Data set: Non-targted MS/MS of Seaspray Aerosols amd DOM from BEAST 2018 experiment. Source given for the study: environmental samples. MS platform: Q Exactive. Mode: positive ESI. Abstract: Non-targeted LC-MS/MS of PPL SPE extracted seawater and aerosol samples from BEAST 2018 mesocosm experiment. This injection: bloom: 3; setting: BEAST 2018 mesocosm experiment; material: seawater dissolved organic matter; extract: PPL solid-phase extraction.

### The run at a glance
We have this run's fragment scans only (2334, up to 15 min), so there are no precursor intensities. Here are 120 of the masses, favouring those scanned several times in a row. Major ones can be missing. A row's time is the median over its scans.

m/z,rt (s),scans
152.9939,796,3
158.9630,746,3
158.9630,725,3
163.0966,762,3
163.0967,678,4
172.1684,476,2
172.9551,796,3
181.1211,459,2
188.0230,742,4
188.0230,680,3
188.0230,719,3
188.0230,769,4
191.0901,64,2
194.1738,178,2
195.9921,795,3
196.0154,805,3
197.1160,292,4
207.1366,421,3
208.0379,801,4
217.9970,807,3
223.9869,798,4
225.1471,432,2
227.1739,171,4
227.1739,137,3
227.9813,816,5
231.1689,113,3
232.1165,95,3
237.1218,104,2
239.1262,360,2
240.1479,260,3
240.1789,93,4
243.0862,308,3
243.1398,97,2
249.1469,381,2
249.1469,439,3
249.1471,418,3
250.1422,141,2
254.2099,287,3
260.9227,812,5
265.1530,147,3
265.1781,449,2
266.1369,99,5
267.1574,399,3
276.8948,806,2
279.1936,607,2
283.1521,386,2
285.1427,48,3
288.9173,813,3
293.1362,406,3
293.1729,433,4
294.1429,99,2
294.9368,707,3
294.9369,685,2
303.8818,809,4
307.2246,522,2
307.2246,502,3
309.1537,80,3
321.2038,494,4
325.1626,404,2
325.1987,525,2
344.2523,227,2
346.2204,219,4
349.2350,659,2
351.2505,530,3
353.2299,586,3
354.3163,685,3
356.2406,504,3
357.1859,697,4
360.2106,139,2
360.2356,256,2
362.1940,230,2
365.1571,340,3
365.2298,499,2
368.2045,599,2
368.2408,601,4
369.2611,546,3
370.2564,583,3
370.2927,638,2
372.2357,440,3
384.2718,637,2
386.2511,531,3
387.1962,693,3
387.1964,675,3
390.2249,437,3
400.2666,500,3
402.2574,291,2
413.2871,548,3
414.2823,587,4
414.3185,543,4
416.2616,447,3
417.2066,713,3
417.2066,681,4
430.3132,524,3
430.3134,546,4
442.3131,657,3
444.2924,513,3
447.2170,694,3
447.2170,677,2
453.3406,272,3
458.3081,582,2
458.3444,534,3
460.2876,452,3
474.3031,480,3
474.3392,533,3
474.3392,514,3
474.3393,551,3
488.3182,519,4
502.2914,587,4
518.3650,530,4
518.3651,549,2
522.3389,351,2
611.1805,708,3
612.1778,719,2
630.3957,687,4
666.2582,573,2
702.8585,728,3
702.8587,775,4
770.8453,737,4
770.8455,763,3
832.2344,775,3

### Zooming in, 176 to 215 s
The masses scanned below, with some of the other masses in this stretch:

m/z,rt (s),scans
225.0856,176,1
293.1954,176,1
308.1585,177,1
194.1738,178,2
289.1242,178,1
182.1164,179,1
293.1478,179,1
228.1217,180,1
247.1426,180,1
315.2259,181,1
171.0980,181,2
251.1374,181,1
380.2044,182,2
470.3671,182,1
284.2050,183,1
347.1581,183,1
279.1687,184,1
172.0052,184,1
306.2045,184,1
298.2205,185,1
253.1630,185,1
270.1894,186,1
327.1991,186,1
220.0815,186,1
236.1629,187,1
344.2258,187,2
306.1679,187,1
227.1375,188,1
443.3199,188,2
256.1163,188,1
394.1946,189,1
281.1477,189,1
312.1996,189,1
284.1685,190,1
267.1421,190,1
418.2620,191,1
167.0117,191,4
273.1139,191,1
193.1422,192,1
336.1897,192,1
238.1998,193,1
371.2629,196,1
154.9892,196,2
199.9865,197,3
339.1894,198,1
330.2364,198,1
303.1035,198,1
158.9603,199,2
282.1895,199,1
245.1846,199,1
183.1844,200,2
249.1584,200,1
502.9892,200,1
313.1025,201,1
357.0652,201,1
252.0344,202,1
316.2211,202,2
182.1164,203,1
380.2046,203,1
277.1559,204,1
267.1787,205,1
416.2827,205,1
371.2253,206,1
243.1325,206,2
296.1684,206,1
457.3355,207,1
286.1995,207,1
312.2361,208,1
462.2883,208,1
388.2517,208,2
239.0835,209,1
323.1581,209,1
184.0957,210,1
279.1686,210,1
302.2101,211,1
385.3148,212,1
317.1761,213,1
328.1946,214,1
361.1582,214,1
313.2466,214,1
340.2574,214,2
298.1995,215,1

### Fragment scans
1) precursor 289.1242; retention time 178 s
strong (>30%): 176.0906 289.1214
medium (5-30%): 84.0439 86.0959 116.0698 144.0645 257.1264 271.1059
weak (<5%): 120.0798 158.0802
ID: Fragments with one fitting formula: 158.0802 C7H12NO3+, 144.0645 C6H10NO3+, 120.0798 C8H10N+, 86.0959 C5H12N+, 84.0439 C4H6NO+. Often a marker: 86.0959 (leucine or isoleucine immonium); isomers are possible. No confident formula. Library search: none.

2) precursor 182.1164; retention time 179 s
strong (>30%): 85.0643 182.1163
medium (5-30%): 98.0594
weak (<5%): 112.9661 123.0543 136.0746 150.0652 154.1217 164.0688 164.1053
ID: Likely formula C10H15NO2 ([M+H]+, ion C10H16NO2+).
Peak assignments: 85.0643: C5H9O+ (C5H7NO lost) | 98.0594: C5H8NO+ (C5H8O lost) | 154.1217: C9H16NO+ (CO lost) | 182.1163: C10H16NO2+ (precursor)

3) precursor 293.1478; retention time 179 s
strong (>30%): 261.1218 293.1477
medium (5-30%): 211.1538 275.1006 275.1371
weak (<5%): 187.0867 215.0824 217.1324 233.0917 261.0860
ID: Likely formula C15H20N2O4 ([M+H]+, ion C15H21N2O4+).
Peak assignments: 217.1324: C13H17N2O+ (C2H4O3 lost) | 261.1218: C14H17N2O3+ (CH4O lost) | 275.1371: C15H19N2O3+ (H2O lost) | 293.1477: C15H21N2O4+ (precursor)

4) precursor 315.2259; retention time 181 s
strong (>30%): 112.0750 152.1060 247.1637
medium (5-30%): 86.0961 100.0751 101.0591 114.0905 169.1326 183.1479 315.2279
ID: Neutral losses: C5H8 to 247.1637. Formula candidates: C16H31N2O4+, score 0.75. The first would be C16H30N2O4 as [M+H]+. If C16H31N2O4+: assigned product ions: 247.1637 C11H23N2O4+, 183.1479 C10H19N2O+, 169.1326 C9H17N2O+, 152.1060 C9H14NO+, 114.0905 C6H12NO+, 112.0750 C6H10NO+, 101.0591 C5H9O2+, 100.0751 C5H10NO+, 86.0961 C5H12N+. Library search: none.

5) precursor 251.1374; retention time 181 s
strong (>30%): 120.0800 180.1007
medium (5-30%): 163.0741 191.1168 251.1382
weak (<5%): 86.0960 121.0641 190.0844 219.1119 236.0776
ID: [M+H]+ of C13H18N2O3; a weak lead is COC(=O)C(Cc1ccccc1)NC(=O)C(C)N or something close to it.
Peak assignments: 120.0800: C8H10N+ | 163.0741: C10H11O2+ (C3H8N2O lost) | 180.1007: C10H14NO2+ (C3H5NO lost) | 191.1168: C11H15N2O+ (C2H4O2 lost) | 251.1382: C13H19N2O3+ (precursor)

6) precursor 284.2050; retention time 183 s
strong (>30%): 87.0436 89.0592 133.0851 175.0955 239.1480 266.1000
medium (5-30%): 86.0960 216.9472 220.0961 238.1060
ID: Ion formula C12H30NO6+; adduct and structure open. This scan alone may not settle the call.

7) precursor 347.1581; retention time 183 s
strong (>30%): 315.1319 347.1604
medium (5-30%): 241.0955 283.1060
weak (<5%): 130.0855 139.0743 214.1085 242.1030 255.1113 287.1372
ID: [M+H]+ of C18H22N2O5; a weak lead is COc1cc(-c2nc3c(n2O)C(=O)CC(C)(C)C3)cc(OC)c1OC or something close to it.
Peak assignments: 241.0955: C14H13N2O2+ | 283.1060: C16H15N2O3+ | 315.1319: C17H19N2O4+ (CH4O lost) | 347.1604: C18H23N2O5+ (precursor)

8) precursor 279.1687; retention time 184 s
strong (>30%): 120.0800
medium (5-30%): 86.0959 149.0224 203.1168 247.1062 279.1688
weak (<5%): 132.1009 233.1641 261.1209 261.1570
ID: [M+H]+ of C15H22N2O3; a weak lead is H-Phe-Leu-OH, CC(C)CC(NC(=O)C(N)Cc1ccccc1)C(=O)O or something close to it.
Peak assignments: 86.0959: C5H12N+ | 120.0800: C8H10N+ | 132.1009: C6H14NO2+ | 149.0224: C8H5O3+ | 203.1168: C12H15N2O+ (C3H8O2 lost) | 279.1688: C15H23N2O3+ (precursor)

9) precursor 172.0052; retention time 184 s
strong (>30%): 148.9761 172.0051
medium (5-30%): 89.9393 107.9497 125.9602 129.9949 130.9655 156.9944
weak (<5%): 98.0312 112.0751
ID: Likely inorganic or metal-containing ion.

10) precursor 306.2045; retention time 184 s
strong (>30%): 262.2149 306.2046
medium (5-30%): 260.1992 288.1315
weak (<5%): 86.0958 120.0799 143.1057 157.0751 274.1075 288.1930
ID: Likely formula C18H27NO3 ([M+H]+, ion C18H28NO3+).
Peak assignments: 86.0958: C5H12N+ | 260.1992: C17H26NO+ (CH2O2 lost) | 262.2149: C17H28NO+ (CO2 lost) | 288.1930: C18H26NO2+ (H2O lost) | 306.2046: C18H28NO3+ (precursor)

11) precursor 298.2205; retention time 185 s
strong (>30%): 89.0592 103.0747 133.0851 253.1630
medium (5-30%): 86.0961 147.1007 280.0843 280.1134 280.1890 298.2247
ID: Ion formula probably C13H32NO6+.
Peak assignments: 89.0592: C4H9O2+ | 103.0747: C5H11O2+ | 133.0851: C6H13O3+ | 147.1007: C7H15O3+ | 253.1630: C11H25O6+ (C2H7N lost)

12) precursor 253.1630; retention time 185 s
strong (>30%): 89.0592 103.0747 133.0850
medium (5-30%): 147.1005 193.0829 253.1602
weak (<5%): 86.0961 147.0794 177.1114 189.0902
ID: [M+H]+ of C11H24O6; a weak lead is 2,5,8,11,14-Pentaoxahexadecan-16-ol, COCCOCCOCCOCCOCCO or something close to it.
Chance of each structure for C11H24O6 [M+H]+: 2,5,8,11,14-Pentaoxahexadecan-16-ol, COCCOCCOCCOCCOCCO 0.21 | something else 0.79
Peak assignments: 89.0592: C4H9O2+ | 103.0747: C5H11O2+ | 133.0850: C6H13O3+ | 147.1005: C7H15O3+ | 177.1114: C8H17O4+ (C3H8O2 lost) | 253.1602: C11H25O6+ (precursor)

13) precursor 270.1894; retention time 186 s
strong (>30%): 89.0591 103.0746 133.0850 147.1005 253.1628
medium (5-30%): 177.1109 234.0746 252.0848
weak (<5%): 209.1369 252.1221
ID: Appears at about the same time as scan 12, and the two masses fit one molecule, C11H24O6, as [M+H]+ there and [M+NH4]+ here. [M+NH4]+ of C11H24O6: 2,5,8,11,14-Pentaoxahexadecan-16-ol, COCCOCCOCCOCCOCCO. Class: Organooxygen compounds.
Chance of each structure for C11H24O6 [M+NH4]+: 2,5,8,11,14-Pentaoxahexadecan-16-ol, COCCOCCOCCOCCOCCO 0.94 | something else 0.06
Peak assignments: 89.0591: C4H9O2+ | 103.0746: C5H11O2+ from *CCOCCOC | 133.0850: C6H13O3+ | 147.1005: C7H15O3+ from *CCOCCOCCOC | 177.1109: C8H17O4+ | 253.1628: C11H25O6+ (NH3 lost)

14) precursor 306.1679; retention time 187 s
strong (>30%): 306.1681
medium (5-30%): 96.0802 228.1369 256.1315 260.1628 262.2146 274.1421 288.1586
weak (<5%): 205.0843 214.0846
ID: Likely formula C17H23NO4 ([M+H]+, ion C17H24NO4+).
Chance of each structure for C17H23NO4 [M+H]+: COC1CC=C2CCN3CCCC4(O)COC(=O)C=C4C23C1 0.21 | COC1CC=C2CCN3CCCC4(CO)OC(=O)C=C4C23C1 0.06 | CCC1=CC2CC3(OC(=O)C=C13)C1CCC(C(OC)OC)N21 0.04 | COC(=O)CCC1CC2=CC(=O)OC23CC1N1CCCCC13 (in silico) 0.03 | something else 0.66
Peak assignments: 96.0802: C6H10N+ | 205.0843: C12H13O3+ | 228.1369: C15H18NO+ (C2H6O3 lost) | 256.1315: C16H18NO2+ | 260.1628: C16H22NO2+ (CH2O2 lost) | 274.1421: C16H20NO3+ (CH4O lost) | 306.1681: C17H24NO4+ (precursor)

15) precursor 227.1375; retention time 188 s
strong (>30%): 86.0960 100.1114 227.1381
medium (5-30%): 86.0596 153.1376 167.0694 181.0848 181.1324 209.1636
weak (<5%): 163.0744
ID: Ion formula probably C11H19N2O3+. The call may need more than this one scan.
Peak assignments: 86.0596: C4H8NO+ | 86.0960: C5H12N+ | 100.1114: C6H14N+ | 153.1376: C9H17N2+ (C2H2O3 lost) | 163.0744: C10H11O2+ | 167.0694: C9H11O3+ (C2H8N2 lost) | 181.0848: C10H13O3+ (CH6N2 lost) | 181.1324: C10H17N2O+ (CH2O2 lost) | 227.1381: C11H19N2O3+ (precursor)

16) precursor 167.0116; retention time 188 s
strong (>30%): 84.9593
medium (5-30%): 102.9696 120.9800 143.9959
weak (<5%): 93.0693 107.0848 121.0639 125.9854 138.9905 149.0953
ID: Likely inorganic or metal-containing ion.

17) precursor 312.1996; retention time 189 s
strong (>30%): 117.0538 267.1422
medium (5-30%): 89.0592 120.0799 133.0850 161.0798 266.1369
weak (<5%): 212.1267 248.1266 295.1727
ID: Likely formula C13H26O7 ([M+NH4]+, ion C13H30NO7+).
Peak assignments: 89.0592: C4H9O2+ | 117.0538: C5H9O3+ | 133.0850: C6H13O3+ | 161.0798: C7H13O4+ | 212.1267: C11H18NO3+ | 267.1422: C11H23O7+ (C2H7N lost) | 295.1727: C13H27O7+ (NH3 lost)

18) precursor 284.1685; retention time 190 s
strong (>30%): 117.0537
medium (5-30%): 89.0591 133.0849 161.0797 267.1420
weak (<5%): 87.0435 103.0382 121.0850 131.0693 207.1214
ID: Tentatively COC(=O)COCCOCCOCCOCCO (C11H22O7, [M+NH4]+). Class: Carboxylic acids and derivatives.
Chance of each structure for C11H22O7 [M+NH4]+: COC(=O)COCCOCCOCCOCCO 0.69 | something else 0.31
Peak assignments: 89.0591: C4H9O2+ | 117.0537: C5H9O3+ | 133.0849: C6H13O3+ | 267.1420: C11H23O7+ (NH3 lost)

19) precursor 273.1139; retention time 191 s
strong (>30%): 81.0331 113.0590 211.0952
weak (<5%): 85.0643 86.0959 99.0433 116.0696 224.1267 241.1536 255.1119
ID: Formula candidates: C13H21O4S+, score 0.81. The first would be C13H20O4S as [M+H]+. If C13H21O4S+: assigned product ions: 211.0952 C11H15O4+, 113.0590 C6H9O2+, 81.0331 C5H5O+. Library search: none.

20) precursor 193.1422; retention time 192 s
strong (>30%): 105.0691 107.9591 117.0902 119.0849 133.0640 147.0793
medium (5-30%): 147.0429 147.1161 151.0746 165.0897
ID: Ion formula probably C9H21O4+.

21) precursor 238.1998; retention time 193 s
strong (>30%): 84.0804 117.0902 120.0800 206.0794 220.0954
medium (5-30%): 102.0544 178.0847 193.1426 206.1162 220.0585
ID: Ion formula probably C11H28NO4+. The call may need more than this one scan.

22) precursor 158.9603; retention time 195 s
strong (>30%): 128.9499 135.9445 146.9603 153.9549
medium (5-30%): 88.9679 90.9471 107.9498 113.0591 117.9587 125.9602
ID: Likely inorganic or metal-containing ion.

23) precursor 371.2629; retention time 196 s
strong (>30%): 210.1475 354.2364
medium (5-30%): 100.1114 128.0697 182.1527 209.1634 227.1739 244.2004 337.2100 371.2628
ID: Likely N'-[6-[(6-amino-6-oxohexanoyl)amino]hexyl]hexanediamide, NC(=O)CCCCC(=O)NCCCCCCNC(=O)CCCCC(N)=O (C18H34N4O4, [M+H]+).
Chance of each structure for C18H34N4O4 [M+H]+: N'-[6-[(6-amino-6-oxohexanoyl)amino]hexyl]hexanediamide, NC(=O)CCCCC(=O)NCCCCCCNC(=O)CCCCC(N)=O 0.76 | something else 0.24
Peak assignments: 100.1114: C6H14N+ | 128.0697: C6H10NO2+ from *C(=O)CCCCC(N)=O | 182.1527: C11H20NO+ | 209.1634: C12H21N2O+ | 210.1475: C12H20NO2+ | 227.1739: C12H23N2O2+ from *CCCCCCNC(=O)CCCCC(N)=O | 244.2004: C12H26N3O2+ from *NCCCCCCNC(=O)CCCCC(N)=O | 354.2364: C18H32N3O4+ (NH3 lost) | 371.2628: C18H35N4O4+ (precursor)

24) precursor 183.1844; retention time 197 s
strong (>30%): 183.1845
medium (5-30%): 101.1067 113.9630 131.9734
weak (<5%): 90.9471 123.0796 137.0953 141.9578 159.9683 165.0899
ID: Likely formula C11H22N2 ([M+H]+, ion C11H23N2+).

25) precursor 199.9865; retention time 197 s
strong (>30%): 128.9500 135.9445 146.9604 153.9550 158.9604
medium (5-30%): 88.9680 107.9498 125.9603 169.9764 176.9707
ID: Likely inorganic or metal-containing ion.

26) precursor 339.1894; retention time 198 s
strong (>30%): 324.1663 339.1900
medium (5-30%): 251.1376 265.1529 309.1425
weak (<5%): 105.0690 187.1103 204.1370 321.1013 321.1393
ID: Fragments with one fitting formula: 105.0690 C8H9+. Formula candidates: C17H27N2O5+, score 0.41. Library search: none.

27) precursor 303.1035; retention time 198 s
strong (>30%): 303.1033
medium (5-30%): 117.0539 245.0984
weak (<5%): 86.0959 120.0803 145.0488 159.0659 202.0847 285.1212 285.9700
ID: Fragments with one fitting formula: 159.0659 C8H7N4+, 145.0488 C6H9O4+, 117.0539 C5H9O3+, 86.0959 C5H12N+. Often a marker: 86.0959 (leucine or isoleucine immonium); isomers are possible. No confident formula. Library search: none.

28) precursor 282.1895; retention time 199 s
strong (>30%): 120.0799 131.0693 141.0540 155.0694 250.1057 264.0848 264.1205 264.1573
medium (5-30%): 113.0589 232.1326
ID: Ion formula probably C12H28NO6+. The call may need more than this one scan.
Peak assignments: 113.0589: C6H9O2+ | 131.0693: C6H11O3+ | 141.0540: C7H9O3+ | 155.0694: C8H11O3+

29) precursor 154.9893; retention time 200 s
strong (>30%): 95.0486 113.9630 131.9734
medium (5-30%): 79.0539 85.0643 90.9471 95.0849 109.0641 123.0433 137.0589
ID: Probably not a sample metabolite as such: iron adduct ion, FeC4H7N2O+.

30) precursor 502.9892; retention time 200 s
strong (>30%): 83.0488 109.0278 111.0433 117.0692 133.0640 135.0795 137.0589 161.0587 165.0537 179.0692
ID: Fragments with one fitting formula: 137.0589 C8H9O2+, 135.0795 C9H11O+, 117.0692 C9H9+, 111.0433 C6H7O2+, 109.0278 C6H5O2+, 83.0488 C5H7O+. No confident formula. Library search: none.

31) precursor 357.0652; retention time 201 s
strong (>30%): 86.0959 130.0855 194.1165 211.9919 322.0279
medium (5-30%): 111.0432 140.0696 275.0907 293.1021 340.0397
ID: Neutral losses: NH3 to 340.0397, H2O + NH3 to 322.0279. Fragments with one fitting formula: 140.0696 C7H10NO2+, 130.0855 C6H12NO2+, 111.0432 C6H7O2+, 86.0959 C5H12N+. Often a marker: 86.0959 (leucine or isoleucine immonium); isomers are possible. No confident formula. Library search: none.

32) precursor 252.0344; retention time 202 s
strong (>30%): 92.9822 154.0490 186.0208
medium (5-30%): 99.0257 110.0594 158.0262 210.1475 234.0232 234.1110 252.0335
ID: Neutral losses: H2O to 234.0232. Formula candidates: C8H14NO4S2+, score 0.79. The first would be C8H13NO4S2 as [M+H]+. If C8H14NO4S2+: fragment formulas: 234.0232 C8H12NO3S2+, 186.0208 C7H8NO3S+, 158.0262 C6H8NO2S+, 154.0490 C7H8NO3+, 110.0594 C6H8NO+, 99.0257 C5H7S+, 92.9822 C2H5S2+. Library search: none.

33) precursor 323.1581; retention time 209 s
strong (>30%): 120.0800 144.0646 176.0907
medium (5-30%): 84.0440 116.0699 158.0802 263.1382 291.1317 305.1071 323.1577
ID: Likely COC(=O)CCC(NC(=O)C(N)Cc1ccccc1)C(=O)OC or a close isomer (C16H22N2O5, [M+H]+).
Peak assignments: 84.0440: C4H6NO+ | 116.0699: C5H10NO2+ | 120.0800: C8H10N+ | 144.0646: C6H10NO3+ | 158.0802: C7H12NO3+ | 176.0907: C7H14NO4+ | 263.1382: C14H19N2O3+ (C2H4O2 lost) | 291.1317: C15H19N2O4+ (CH4O lost) | 323.1577: C16H23N2O5+ (precursor)

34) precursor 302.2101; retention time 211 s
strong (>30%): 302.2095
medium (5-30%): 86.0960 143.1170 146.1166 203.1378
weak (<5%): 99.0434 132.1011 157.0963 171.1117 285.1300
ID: Fragments with one fitting formula: 146.1166 C7H16NO2+, 132.1011 C6H14NO2+, 99.0434 C5H7O2+, 86.0960 C5H12N+. Often a marker: 86.0960 (leucine or isoleucine immonium); isomers are possible. No confident formula. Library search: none.

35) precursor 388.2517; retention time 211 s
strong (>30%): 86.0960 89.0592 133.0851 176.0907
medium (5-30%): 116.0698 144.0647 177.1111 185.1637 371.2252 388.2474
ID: Ion formula probably C16H38NO9+.
Peak assignments: 89.0592: C4H9O2+ | 133.0851: C6H13O3+ | 176.0907: C7H14NO4+ | 177.1111: C8H17O4+ | 371.2252: C16H35O9+ (NH3 lost) | 388.2474: C16H38NO9+ (precursor)

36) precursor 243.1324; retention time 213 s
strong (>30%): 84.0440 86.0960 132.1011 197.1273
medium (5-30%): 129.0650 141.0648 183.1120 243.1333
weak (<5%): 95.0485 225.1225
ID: Likely formula C11H18N2O4 ([M+H]+, ion C11H19N2O4+).
Chance of each structure for C11H18N2O4 [M+H]+: Pyroglutamylleucine, CC(C)CC(NC(=O)C1CCC(=O)N1)C(=O)O 0.13 | CC(C)CC1NC(=O)C(CCC(=O)O)NC1=O 0.03 | something else 0.84
Peak assignments: 84.0440: C4H6NO+ | 86.0960: C5H12N+ | 129.0650: C5H9N2O2+ | 132.1011: C6H14NO2+ | 141.0648: C6H9N2O2+ | 183.1120: C9H15N2O2+ (C2H4O2 lost) | 197.1273: C10H17N2O2+ (CH2O2 lost) | 243.1333: C11H19N2O4+ (precursor)

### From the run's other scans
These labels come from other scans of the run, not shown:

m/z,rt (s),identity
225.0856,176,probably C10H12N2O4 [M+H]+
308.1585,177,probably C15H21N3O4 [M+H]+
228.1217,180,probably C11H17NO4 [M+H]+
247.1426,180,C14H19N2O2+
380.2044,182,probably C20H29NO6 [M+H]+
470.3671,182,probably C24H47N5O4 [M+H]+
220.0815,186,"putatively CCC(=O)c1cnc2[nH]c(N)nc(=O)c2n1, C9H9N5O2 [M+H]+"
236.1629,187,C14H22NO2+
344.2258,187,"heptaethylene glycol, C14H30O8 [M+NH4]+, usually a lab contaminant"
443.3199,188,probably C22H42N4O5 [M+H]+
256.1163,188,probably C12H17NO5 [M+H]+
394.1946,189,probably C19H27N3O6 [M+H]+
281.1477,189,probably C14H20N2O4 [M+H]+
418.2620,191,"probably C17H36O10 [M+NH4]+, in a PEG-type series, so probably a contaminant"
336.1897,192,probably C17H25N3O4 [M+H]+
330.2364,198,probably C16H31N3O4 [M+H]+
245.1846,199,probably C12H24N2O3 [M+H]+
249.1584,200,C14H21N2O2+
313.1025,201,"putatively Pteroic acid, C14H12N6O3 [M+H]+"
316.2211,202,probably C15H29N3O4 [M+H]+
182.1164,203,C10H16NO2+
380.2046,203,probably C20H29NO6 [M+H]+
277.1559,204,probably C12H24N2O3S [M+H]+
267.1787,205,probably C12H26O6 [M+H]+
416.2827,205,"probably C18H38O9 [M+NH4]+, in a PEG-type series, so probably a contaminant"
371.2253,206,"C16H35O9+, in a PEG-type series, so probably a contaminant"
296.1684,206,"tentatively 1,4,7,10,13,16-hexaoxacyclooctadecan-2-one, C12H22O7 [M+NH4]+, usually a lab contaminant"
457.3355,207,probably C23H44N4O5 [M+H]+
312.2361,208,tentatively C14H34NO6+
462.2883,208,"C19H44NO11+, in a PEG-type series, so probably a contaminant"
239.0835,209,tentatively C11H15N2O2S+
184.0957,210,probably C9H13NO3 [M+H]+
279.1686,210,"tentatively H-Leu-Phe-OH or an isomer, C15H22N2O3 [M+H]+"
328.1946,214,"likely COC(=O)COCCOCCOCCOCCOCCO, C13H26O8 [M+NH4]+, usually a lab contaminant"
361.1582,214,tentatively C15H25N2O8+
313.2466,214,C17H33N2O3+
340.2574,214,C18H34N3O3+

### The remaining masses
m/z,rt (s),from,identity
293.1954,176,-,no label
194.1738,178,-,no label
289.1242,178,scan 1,no label
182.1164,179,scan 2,probably C10H15NO2 [M+H]+
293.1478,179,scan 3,probably C15H20N2O4 [M+H]+
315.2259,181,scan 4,no label
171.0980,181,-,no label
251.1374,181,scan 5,"tentatively COC(=O)C(Cc1ccccc1)NC(=O)C(C)N or an isomer, C13H18N2O3 [M+H]+"
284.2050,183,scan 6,"probably C12H30NO6+, in a PEG-type series, so probably a contaminant"
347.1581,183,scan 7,"tentatively COc1cc(-c2nc3c(n2O)C(=O)CC(C)(C)C3)cc(OC)c1OC or an isomer, C18H22N2O5 [M+H]+"
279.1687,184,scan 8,"tentatively H-Phe-Leu-OH or an isomer, C15H22N2O3 [M+H]+"
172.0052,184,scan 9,probably an inorganic or metal-containing ion
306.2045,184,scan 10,probably C18H27NO3 [M+H]+
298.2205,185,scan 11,tentatively C13H32NO6+
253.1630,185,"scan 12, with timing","probably [M+H]+ of the molecule that gives 270.1894 (2,5,8,11,14-Pentaoxahexadecan-16-ol), usually a lab contaminant"
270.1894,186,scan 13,"2,5,8,11,14-Pentaoxahexadecan-16-ol, C11H24O6 [M+NH4]+, usually a lab contaminant"
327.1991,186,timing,"probably [M+H]+ of the molecule that gives 344.2258 (heptaethylene glycol), usually a lab contaminant"
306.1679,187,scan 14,probably C17H23NO4 [M+H]+
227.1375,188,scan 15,tentatively C11H19N2O3+
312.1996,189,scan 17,probably C13H26O7 [M+NH4]+
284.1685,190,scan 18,"tentatively COC(=O)COCCOCCOCCOCCO, C11H22O7 [M+NH4]+, usually a lab contaminant"
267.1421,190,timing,"probably [M+H]+ of the molecule that gives 284.1685 (tentatively COC(=O)COCCOCCOCCOCCO), usually a lab contaminant"
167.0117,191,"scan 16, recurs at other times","probably an inorganic or metal-containing ion (perhaps background, or a peak's tail)"
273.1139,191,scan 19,no label
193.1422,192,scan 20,tentatively C9H21O4+
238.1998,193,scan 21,tentatively C11H28NO4+
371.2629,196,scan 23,"likely N'-[6-[(6-amino-6-oxohexanoyl)amino]hexyl]hexanediamide, C18H34N4O4 [M+H]+, usually a lab contaminant"
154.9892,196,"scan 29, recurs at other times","probably an iron adduct ion (perhaps background, or a peak's tail)"
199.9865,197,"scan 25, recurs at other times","probably an inorganic or metal-containing ion (perhaps background, or a peak's tail)"
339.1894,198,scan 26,no label
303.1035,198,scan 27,no label
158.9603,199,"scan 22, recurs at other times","probably an inorganic or metal-containing ion (perhaps background, or a peak's tail)"
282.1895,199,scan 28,tentatively C12H28NO6+
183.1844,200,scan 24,probably C11H22N2 [M+H]+
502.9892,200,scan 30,no label
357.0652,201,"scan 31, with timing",probably [M+2Na-H]+ of the molecule that gives 313.1025 (putatively Pteroic acid)
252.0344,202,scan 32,no label
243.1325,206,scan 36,probably C11H18N2O4 [M+H]+
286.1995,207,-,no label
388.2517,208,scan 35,tentatively C16H38NO9+
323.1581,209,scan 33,"likely COC(=O)CCC(NC(=O)C(N)Cc1ccccc1)C(=O)OC or an isomer, C16H22N2O5 [M+H]+"
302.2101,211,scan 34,no label
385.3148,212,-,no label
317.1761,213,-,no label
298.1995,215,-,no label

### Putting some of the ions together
- At 186 s, 2 masses probably come from one molecule, 2,5,8,11,14-Pentaoxahexadecan-16-ol (C11H24O6), usually a lab contaminant: 270.1894 [M+NH4]+ and 253.1630 [M+H]+.
- At 187 s, 2 masses probably come from one molecule, heptaethylene glycol (C14H30O8), usually a lab contaminant: 344.2258 [M+NH4]+ and 327.1991 [M+H]+.
- At 190 s, 2 masses probably come from one molecule, tentatively COC(=O)COCCOCCOCCOCCO (C11H22O7), usually a lab contaminant: 284.1685 [M+NH4]+ and 267.1421 [M+H]+.
- At 201 s, 2 masses probably come from one molecule, putatively Pteroic acid (C14H12N6O3): 313.1025 [M+H]+ and 357.0652 [M+2Na-H]+.